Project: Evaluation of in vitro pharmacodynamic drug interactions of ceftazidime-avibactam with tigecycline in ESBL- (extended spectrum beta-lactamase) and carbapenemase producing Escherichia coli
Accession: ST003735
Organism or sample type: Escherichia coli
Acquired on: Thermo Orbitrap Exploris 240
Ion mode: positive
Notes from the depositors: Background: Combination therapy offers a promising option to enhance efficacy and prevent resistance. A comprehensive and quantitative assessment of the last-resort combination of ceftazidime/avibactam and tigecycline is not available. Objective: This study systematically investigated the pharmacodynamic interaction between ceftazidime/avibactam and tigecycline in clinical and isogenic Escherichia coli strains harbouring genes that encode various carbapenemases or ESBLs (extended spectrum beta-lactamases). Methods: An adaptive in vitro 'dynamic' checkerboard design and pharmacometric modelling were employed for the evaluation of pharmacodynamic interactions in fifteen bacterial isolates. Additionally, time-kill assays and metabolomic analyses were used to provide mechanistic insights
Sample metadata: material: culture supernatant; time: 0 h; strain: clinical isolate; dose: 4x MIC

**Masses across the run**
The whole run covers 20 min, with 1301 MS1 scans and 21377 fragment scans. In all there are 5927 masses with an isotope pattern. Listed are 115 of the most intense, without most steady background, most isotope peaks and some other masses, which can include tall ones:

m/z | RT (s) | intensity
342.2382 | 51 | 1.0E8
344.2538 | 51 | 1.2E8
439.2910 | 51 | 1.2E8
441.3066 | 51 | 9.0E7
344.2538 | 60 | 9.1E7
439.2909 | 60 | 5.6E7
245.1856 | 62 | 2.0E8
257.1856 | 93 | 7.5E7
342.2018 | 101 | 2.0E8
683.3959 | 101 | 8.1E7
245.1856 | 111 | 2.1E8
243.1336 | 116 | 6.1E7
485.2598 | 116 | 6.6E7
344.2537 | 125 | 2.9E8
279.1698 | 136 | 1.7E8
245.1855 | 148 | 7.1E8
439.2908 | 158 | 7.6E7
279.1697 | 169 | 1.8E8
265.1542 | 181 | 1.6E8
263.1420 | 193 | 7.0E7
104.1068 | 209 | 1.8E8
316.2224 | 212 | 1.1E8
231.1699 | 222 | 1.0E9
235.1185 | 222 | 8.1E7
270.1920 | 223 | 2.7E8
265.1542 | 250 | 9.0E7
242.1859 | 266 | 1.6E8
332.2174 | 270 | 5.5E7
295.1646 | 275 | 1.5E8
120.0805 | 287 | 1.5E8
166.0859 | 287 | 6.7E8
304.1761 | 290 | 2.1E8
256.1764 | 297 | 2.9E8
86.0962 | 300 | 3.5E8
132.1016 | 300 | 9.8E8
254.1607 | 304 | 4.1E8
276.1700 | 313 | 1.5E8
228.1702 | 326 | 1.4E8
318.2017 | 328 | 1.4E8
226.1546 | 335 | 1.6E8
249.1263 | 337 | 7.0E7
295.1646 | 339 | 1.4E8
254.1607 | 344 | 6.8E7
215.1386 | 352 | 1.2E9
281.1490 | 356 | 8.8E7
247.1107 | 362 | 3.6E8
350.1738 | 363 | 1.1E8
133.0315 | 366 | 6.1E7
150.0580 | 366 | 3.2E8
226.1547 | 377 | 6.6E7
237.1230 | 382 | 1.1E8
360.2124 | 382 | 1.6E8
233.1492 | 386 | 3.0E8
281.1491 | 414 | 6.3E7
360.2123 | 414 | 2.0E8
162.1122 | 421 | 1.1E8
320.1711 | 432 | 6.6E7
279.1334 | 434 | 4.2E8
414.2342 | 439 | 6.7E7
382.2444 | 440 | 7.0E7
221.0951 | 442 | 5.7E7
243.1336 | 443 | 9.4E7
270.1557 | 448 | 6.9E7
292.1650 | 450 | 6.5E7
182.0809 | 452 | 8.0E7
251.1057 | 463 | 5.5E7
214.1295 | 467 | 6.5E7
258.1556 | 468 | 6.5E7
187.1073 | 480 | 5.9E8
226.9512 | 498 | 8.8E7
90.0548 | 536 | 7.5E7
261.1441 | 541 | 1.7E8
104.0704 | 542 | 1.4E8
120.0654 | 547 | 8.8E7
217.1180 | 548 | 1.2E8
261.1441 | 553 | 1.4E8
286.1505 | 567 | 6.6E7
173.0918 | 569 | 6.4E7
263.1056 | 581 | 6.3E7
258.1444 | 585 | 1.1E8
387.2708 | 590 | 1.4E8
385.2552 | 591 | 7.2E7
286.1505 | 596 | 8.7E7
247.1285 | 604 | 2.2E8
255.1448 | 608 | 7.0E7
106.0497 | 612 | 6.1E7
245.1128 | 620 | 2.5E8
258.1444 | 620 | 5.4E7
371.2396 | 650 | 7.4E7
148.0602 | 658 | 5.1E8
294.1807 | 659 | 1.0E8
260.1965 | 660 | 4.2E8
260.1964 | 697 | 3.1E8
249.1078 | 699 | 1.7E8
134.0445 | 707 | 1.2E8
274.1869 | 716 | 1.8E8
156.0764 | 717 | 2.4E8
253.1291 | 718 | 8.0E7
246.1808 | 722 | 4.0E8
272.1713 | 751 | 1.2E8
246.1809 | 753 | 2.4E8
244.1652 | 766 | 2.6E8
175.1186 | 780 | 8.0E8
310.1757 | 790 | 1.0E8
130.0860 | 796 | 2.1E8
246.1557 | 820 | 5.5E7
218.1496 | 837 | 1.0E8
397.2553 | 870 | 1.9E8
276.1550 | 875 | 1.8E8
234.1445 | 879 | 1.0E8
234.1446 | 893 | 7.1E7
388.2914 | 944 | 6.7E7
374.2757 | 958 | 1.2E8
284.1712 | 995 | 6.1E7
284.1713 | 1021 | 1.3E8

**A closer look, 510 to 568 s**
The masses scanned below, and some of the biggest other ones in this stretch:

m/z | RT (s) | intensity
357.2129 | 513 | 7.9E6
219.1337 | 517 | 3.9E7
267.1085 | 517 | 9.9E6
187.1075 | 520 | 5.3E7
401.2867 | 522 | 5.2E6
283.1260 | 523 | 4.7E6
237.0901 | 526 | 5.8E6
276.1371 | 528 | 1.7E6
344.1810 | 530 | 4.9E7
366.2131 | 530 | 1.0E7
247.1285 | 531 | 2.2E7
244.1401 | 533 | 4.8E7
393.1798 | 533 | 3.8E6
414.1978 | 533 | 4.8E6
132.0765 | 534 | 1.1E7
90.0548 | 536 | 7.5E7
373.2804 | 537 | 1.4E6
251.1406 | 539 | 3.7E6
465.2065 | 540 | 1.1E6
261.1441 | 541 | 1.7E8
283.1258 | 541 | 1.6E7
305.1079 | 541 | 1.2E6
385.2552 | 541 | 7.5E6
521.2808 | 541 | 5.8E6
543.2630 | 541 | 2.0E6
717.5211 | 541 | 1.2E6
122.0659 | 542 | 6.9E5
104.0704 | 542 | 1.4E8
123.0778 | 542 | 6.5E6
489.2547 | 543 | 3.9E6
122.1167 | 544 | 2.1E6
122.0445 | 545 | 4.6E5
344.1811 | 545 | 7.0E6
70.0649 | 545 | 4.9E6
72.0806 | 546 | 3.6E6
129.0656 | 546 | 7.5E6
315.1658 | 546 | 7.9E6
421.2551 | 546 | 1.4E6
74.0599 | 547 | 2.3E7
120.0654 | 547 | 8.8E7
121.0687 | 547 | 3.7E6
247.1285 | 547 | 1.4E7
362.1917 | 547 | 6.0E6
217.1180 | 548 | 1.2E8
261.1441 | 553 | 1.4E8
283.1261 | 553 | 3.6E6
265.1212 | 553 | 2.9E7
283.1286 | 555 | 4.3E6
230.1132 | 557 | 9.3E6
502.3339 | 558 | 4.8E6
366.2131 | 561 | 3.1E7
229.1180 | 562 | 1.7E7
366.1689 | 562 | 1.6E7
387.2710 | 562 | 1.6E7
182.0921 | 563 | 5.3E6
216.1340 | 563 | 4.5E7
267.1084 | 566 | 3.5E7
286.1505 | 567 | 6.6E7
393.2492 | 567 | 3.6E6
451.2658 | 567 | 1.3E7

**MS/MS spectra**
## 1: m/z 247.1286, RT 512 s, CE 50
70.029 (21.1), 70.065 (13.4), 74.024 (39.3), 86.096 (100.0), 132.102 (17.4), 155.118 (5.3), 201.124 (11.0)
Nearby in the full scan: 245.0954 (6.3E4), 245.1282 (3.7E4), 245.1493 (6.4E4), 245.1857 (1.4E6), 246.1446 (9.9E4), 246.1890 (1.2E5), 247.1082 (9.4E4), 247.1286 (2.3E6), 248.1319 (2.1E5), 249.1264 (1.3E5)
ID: Ion formula C10H19N2O5+; adduct and structure open. Estimated probability 1.00.
Peaks: 201.124 C9H17N2O3+ (loss of CH2O2); 155.118 C8H15N2O+ (loss of C2H4O4); 132.102 C6H14NO2+ (loss of C4H5NO3); 86.096 C5H12N+ (loss of C5H7NO5); 74.024 C2H4NO2+ (loss of C8H15NO3); 70.065 C4H8N+ (loss of C6H11NO5); 70.029 C3H4NO+ (loss of C7H15NO4)

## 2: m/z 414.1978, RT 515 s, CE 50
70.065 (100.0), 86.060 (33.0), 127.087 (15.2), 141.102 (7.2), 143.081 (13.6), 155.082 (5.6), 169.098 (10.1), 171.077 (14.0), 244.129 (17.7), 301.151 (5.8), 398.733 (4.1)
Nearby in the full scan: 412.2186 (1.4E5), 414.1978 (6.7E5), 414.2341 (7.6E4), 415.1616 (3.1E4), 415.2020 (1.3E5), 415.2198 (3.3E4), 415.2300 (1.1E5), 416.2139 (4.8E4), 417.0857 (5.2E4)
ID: C17H28N5O7+; most likely C17H27N5O7 as [M+H]+. No structure assigned. Estimated probability 0.99. Class: Polypeptides.
Peaks: 301.151 C12H21N4O5+ (loss of C5H7NO2); 244.129 C10H18N3O4+ (loss of C7H10N2O3); 171.077 C7H11N2O3+; 169.098 C8H13N2O2+; 155.082 C7H11N2O2+; 143.081 C6H11N2O2+; 141.102 C7H13N2O+; 127.087 C6H11N2O+; 86.060 C4H8NO+; 70.065 C4H8N+
Chance of each structure for C17H27N5O7 [M+H]+: CC(NC(=O)C1CCCN1C(=O)CNC(=O)C1CC(O)CN1)C(=O)NCC(=O)O (in silico): 17%; something else: 83%

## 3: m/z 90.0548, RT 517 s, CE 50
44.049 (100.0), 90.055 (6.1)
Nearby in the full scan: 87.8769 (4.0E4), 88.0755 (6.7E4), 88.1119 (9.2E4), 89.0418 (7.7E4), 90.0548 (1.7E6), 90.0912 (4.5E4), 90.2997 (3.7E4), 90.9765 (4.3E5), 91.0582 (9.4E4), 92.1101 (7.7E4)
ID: Ion formula C3H8NO2+; adduct and structure open. Estimated probability 1.00.
Peaks: 90.055 precursor; 44.049 C2H6N+ (loss of CH2O2)

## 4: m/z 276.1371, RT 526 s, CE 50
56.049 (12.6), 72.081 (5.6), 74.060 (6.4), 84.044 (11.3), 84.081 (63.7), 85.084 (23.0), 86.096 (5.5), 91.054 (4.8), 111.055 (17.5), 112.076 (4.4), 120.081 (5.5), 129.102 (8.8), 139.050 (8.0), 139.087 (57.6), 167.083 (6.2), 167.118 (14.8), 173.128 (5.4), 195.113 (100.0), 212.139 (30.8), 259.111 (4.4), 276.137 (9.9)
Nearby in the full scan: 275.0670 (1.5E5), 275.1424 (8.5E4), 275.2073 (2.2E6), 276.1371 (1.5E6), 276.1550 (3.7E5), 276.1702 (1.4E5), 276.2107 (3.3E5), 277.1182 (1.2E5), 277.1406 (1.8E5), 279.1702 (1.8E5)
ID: Formula C11H21N3O3S ([M+H]+), rings plus double bonds: 3. No structure assigned.
Peaks: 276.137 precursor; 259.111 C11H19N2O3S+ (loss of NH3); 212.139 C10H18N3O2+ (loss of CH4OS); 195.113 C10H15N2O2+; 173.128 C8H17N2O2+ (loss of C3H5NOS); 167.118 C9H15N2O+ (loss of C2H7NO2S); 139.087 C7H11N2O+ (loss of C4H11NO2S); 139.050 C6H7N2O2+; 129.102 C6H13N2O+ (loss of C5H9NO2S); 120.081 C8H10N+; 112.076 C6H10NO+ (loss of C5H12N2O2S); 111.055 C5H7N2O+ (loss of C6H15NO2S); 91.054 C7H7+; 86.096 C5H12N+ (loss of C6H10N2O3S); 84.081 C5H10N+ (loss of C6H12N2O3S); 84.044 C4H6NO+ (loss of C7H16N2O2S); 74.060 C3H8NO+; 72.081 C4H10N+; 56.049 C3H6N+

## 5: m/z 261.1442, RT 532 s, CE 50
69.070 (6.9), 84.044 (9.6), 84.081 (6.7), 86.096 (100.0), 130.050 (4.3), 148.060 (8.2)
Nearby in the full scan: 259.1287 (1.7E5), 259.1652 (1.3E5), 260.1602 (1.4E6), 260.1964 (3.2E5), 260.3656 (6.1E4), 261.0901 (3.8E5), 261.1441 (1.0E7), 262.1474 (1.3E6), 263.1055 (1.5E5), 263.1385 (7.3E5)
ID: [M+H]+, C11H20N2O5, CC(C)CC(N)C(=O)NC(CCC(=O)O)C(=O)O, Leu-Glu [level 2] Ambiguous: Isoleucylglutamate (CCC(C)C(N)C(=O)NC(CCC(=O)O)C(=O)O) fits too. Compound class: Organic acids and derivatives > Carboxylic acids and derivatives.
Peaks: 148.060 C5H10NO4+ (loss of C6H11NO); 130.050 C5H8NO3+ (loss of C6H13NO2); 86.096 C5H12N+ (loss of C6H9NO5); 84.081 C5H10N+ (loss of C6H11NO5); 84.044 C4H6NO+ (loss of C7H15NO4); 69.070 C5H9+ (loss of C6H12N2O5)

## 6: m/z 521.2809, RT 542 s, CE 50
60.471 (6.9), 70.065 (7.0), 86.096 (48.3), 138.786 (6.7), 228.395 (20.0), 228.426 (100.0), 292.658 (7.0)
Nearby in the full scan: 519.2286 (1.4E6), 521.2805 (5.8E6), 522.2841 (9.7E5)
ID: Comes out with scan 5, and together they fit one molecule, C11H20N2O5, as [M+H]+ there and [2M+H]+ here. So this ion is probably C22H41N4O10+.

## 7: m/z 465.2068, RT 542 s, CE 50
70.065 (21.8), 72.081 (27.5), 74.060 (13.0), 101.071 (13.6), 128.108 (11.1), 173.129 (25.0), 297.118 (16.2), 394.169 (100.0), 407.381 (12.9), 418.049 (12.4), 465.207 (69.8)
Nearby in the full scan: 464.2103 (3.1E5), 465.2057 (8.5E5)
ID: C18H30N6NaO7+; most likely C18H30N6O7 as [M+Na]+. No structure assigned. Estimated probability 0.78. Class: Polypeptides. This ion alone may not settle the call.
Peaks: 465.207 precursor; 394.169 C15H25N5NaO6+ (loss of C3H5NO); 173.129 C8H17N2O2+; 101.071 C4H9N2O+; 74.060 C3H8NO+; 72.081 C4H10N+; 70.065 C4H8N+

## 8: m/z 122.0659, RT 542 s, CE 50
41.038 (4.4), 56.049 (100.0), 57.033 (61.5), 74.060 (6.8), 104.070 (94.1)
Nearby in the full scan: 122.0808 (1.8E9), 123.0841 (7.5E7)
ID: No confident match or formula. The spectrum may be mixed.

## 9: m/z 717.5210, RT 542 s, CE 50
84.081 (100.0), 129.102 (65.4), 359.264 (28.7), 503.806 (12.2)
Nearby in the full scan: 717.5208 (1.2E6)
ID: Ion formula probably C34H69N8O8+. Estimated probability 0.84.
Peaks: 359.264 C17H35N4O4+; 129.102 C6H13N2O+; 84.081 C5H10N+

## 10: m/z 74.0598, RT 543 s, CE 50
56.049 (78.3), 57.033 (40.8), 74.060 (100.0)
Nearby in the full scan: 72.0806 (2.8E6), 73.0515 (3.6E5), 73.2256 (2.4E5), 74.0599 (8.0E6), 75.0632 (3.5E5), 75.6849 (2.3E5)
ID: C3H8NO+; most likely C3H7NO as [M+H]+. No structure assigned. Estimated probability 0.92.
Peaks: 74.060 precursor; 57.033 C3H5O+ (loss of NH3); 56.049 C3H6N+ (loss of H2O)
Chance of each structure for C3H7NO [M+H]+: Aminoacetone, CC(=O)CN: 23%; something else: 77%

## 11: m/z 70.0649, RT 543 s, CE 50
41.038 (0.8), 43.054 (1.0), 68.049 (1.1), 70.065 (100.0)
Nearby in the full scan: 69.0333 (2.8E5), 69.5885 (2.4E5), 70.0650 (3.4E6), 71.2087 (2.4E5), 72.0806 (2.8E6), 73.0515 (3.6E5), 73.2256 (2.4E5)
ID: Ion formula C4H8N+; adduct and structure open. May be an in-source fragment. Estimated probability 0.99.
Peaks: 70.065 precursor; 43.054 C3H7+ (loss of HCN); 41.038 C3H5+ (loss of CH3N)

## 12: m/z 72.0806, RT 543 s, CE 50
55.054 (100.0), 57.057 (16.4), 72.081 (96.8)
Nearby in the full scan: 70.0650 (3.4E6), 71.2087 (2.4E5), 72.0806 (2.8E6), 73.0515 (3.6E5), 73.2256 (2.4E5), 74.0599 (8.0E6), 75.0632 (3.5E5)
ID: Ion formula C4H10N+; adduct and structure open. May be an in-source fragment. Estimated probability 1.00.
Peaks: 72.081 precursor; 55.054 C4H7+ (loss of NH3)

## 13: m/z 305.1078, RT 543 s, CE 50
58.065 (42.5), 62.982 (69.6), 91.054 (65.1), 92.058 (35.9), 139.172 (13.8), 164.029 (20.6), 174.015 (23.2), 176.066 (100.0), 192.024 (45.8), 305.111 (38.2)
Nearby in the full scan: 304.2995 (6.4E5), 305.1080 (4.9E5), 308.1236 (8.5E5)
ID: Appears at about the same time as scan 5, and the two masses fit one molecule, C11H20N2O5, as [M+H]+ there and [M+2Na-H]+ here. Without that clue: Precursor loses C5H7NO3 to 176.066. Small ions: 91.054 C7H7+, 58.065 C3H8N+.

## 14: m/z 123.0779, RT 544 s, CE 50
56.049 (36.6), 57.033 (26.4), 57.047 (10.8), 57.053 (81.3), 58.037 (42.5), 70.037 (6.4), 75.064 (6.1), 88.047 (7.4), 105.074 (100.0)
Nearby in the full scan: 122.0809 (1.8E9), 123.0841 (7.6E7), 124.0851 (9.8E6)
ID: Small ions: 57.033 C3H5O+, 56.049 C3H6N+. The spectrum may be mixed.

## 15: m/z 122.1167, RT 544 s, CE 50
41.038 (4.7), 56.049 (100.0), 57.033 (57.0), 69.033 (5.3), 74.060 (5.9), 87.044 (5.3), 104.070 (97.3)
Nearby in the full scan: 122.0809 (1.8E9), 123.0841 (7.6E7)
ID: No confident match or formula. The spectrum may be mixed.

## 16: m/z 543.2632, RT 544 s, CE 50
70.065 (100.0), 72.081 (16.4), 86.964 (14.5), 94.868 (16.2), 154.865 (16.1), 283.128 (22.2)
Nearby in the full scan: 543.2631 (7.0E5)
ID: Elutes with scan 5, and together they fit one molecule, C11H20N2O5, as [M+H]+ there and [2M+Na]+ here. [2M+Na]+ of C11H20N2O5; probably Leu-Glu, CC(C)CC(N)C(=O)NC(CCC(=O)O)C(=O)O or a near isomer. Estimated probability 0.80. Class: Carboxylic acids and derivatives. This ion alone may not settle the call.
Peaks: 283.128 C13H19N2O5+; 72.081 C4H10N+; 70.065 C4H8N+

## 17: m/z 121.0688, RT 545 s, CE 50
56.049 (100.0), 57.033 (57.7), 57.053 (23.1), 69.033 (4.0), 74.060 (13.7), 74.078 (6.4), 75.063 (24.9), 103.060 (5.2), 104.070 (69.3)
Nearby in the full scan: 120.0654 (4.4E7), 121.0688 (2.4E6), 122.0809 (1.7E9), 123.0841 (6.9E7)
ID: C4H10NO3+; most likely C4H9NO3 as [M+H]+. No structure assigned. Estimated probability 0.92. Class: Carboxylic acids and derivatives. The selected precursor is its M+1 isotope peak.

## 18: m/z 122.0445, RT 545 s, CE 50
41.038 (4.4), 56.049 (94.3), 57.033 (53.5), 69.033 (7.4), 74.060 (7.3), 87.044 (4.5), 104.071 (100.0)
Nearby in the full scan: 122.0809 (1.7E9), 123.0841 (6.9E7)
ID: Ion formula probably C3H8NO4+. The spectrum may be mixed.

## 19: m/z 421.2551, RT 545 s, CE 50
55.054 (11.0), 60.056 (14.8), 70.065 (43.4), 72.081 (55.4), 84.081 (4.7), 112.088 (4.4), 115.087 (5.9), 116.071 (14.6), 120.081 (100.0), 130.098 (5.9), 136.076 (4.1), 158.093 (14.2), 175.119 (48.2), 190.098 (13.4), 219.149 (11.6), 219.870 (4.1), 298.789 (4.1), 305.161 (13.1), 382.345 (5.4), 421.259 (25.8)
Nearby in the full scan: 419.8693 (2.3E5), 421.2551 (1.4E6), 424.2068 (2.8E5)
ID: [M+H]+ of C20H32N6O4; a weak lead is Val-Phe-Arg, CC(C)C(N)C(=O)NC(Cc1ccccc1)C(=O)NC(CCCN=C(N)N)C(=O)O or something close to it. Estimated probability 0.70.
Peaks: 421.259 precursor; 305.161 C15H21N4O3+ (loss of C5H12N2O); 219.149 C13H19N2O+; 190.098 C10H12N3O+; 175.119 C6H15N4O2+; 136.076 C8H10NO+; 130.098 C5H12N3O+; 120.081 C8H10N+; 116.071 C5H10NO2+; 115.087 C5H11N2O+; 84.081 C5H10N+; 72.081 C4H10N+; 70.065 C4H8N+; 55.054 C4H7+

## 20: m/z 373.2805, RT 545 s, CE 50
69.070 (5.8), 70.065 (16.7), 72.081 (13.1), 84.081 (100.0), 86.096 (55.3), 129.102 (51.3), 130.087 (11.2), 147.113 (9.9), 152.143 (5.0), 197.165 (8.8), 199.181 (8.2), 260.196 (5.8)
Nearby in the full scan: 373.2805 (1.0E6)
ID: [M+H]+ of C18H36N4O4; a weak lead is Leu-Lys-Leu, CC(C)CC(N)C(=O)NC(CCCCN)C(=O)NC(CC(C)C)C(=O)O or something close to it. Estimated probability 0.52.
Peaks: 260.196 C12H26N3O3+ (loss of C6H11NO); 199.181 C11H23N2O+ (loss of C7H14N2O3); 197.165 C11H21N2O+ (loss of C7H16N2O3); 152.143 C10H18N+; 147.113 C6H15N2O2+; 130.087 C6H12NO2+; 129.102 C6H13N2O+; 86.096 C5H12N+; 84.081 C5H10N+; 72.081 C4H10N+; 70.065 C4H8N+; 69.070 C5H9+

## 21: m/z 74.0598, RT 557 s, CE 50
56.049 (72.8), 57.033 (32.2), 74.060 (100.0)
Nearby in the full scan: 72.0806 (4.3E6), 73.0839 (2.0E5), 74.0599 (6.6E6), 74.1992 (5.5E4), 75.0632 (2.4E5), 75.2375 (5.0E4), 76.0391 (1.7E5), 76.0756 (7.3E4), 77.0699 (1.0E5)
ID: C3H8NO+; most likely C3H7NO as [M+H]+. No structure assigned. Estimated probability 0.92.
Peaks: 74.060 precursor; 57.033 C3H5O+ (loss of NH3); 56.049 C3H6N+ (loss of H2O)
Chance of each structure for C3H7NO [M+H]+: Aminoacetone, CC(=O)CN: 23%; something else: 77%

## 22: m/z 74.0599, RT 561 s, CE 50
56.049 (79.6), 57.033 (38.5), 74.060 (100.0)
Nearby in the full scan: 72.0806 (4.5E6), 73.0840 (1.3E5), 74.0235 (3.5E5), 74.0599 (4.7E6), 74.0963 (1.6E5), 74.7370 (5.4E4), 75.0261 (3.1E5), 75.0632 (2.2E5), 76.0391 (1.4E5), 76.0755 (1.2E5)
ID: C3H8NO+; most likely C3H7NO as [M+H]+. No structure assigned. Estimated probability 0.92.
Peaks: 74.060 precursor; 57.033 C3H5O+ (loss of NH3); 56.049 C3H6N+ (loss of H2O)
Chance of each structure for C3H7NO [M+H]+: Aminoacetone, CC(=O)CN: 23%; something else: 77%

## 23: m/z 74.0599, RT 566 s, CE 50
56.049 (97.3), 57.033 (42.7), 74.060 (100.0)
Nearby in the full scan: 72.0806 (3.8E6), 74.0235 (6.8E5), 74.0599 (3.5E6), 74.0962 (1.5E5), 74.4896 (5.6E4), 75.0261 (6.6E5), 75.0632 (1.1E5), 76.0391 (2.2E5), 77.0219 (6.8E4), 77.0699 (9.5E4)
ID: C3H8NO+; most likely C3H7NO as [M+H]+. No structure assigned. Estimated probability 0.92.
Peaks: 74.060 precursor; 57.033 C3H5O+ (loss of NH3); 56.049 C3H6N+ (loss of H2O)
Chance of each structure for C3H7NO [M+H]+: Aminoacetone, CC(=O)CN: 23%; something else: 77%

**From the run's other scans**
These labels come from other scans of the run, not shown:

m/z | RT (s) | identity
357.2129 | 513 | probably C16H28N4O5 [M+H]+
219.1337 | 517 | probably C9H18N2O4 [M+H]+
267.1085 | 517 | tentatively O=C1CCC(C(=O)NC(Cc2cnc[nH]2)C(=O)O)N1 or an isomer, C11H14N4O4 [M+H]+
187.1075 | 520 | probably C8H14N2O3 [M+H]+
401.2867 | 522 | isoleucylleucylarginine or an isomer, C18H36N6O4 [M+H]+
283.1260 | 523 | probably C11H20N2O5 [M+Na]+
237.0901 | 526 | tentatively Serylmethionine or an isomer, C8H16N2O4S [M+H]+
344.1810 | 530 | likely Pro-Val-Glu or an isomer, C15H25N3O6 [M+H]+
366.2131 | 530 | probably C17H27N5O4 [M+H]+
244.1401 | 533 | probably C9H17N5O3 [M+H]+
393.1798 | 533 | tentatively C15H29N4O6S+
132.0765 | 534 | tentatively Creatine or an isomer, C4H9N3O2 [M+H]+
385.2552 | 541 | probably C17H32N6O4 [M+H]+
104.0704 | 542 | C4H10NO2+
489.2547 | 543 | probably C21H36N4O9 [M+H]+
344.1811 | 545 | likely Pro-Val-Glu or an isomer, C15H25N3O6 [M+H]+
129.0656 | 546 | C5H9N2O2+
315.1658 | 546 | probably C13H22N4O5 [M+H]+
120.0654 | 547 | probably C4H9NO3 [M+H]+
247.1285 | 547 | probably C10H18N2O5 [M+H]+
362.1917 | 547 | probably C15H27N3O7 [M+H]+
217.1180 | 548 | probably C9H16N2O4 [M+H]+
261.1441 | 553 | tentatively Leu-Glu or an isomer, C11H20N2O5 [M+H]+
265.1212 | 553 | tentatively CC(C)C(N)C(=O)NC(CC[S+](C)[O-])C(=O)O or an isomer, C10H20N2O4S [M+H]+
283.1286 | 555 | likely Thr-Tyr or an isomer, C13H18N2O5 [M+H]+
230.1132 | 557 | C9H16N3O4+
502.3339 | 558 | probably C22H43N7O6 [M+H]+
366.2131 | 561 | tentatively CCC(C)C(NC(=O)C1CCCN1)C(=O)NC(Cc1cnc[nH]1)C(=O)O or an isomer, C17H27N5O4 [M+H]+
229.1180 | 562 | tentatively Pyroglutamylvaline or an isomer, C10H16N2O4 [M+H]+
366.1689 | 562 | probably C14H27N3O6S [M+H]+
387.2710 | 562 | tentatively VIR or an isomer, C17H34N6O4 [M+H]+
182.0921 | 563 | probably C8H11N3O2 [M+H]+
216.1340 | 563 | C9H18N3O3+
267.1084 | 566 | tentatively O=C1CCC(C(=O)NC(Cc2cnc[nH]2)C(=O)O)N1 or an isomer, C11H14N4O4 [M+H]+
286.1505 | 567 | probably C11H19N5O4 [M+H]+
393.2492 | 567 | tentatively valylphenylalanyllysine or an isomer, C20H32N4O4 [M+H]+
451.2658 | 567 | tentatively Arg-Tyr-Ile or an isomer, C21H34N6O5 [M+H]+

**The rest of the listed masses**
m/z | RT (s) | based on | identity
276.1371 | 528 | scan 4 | probably C11H21N3O3S [M+H]+
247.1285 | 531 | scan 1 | C10H19N2O5+
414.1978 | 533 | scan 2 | probably C17H27N5O7 [M+H]+
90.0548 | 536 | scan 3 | C3H8NO2+
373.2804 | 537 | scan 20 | tentatively Leu-Lys-Leu or an isomer, C18H36N4O4 [M+H]+
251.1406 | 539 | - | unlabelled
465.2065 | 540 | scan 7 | probably C18H30N6O7 [M+Na]+
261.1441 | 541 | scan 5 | putatively Leu-Glu or an isomer, C11H20N2O5 [M+H]+
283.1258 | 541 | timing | probably [M+Na]+ of the molecule that gives 261.1441 (putatively Leu-Glu or an isomer)
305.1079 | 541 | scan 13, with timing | probably [M+2Na-H]+ of the molecule that gives 261.1441 (putatively Leu-Glu or an isomer)
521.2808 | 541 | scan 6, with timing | probably [2M+H]+ of the molecule that gives 261.1441 (putatively Leu-Glu or an isomer)
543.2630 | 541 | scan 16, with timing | probably [2M+Na]+ of the molecule that gives 261.1441 (putatively Leu-Glu or an isomer)
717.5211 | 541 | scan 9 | tentatively C34H69N8O8+
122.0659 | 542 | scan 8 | unlabelled
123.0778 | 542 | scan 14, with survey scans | probably an isotope peak of 122.0809
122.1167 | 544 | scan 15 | unlabelled
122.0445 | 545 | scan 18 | tentatively C3H8NO4+ (the spectrum may be mixed)
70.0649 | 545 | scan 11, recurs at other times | C4H8N+ (perhaps background, or a peak's tail)
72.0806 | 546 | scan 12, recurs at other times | C4H10N+ (perhaps background, or a peak's tail)
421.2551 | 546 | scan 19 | tentatively Val-Phe-Arg or an isomer, C20H32N6O4 [M+H]+
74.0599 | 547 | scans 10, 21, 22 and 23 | probably C3H7NO [M+H]+
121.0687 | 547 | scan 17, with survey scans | probably an isotope peak of 120.0654
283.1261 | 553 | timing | probably [M+Na]+ of the molecule that gives 261.1441 (tentatively Leu-Glu or an isomer)

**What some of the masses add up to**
- At 541 s, 5 masses probably come from one molecule, putatively Leu-Glu or an isomer (C11H20N2O5): 261.1441 [M+H]+, 283.1258 [M+Na]+, 305.1079 [M+2Na-H]+, 521.2808 [2M+H]+ and 543.2630 [2M+Na]+.
- At 553 s, 2 masses probably come from one molecule, tentatively Leu-Glu or an isomer (C11H20N2O5): 261.1441 [M+H]+ and 283.1261 [M+Na]+.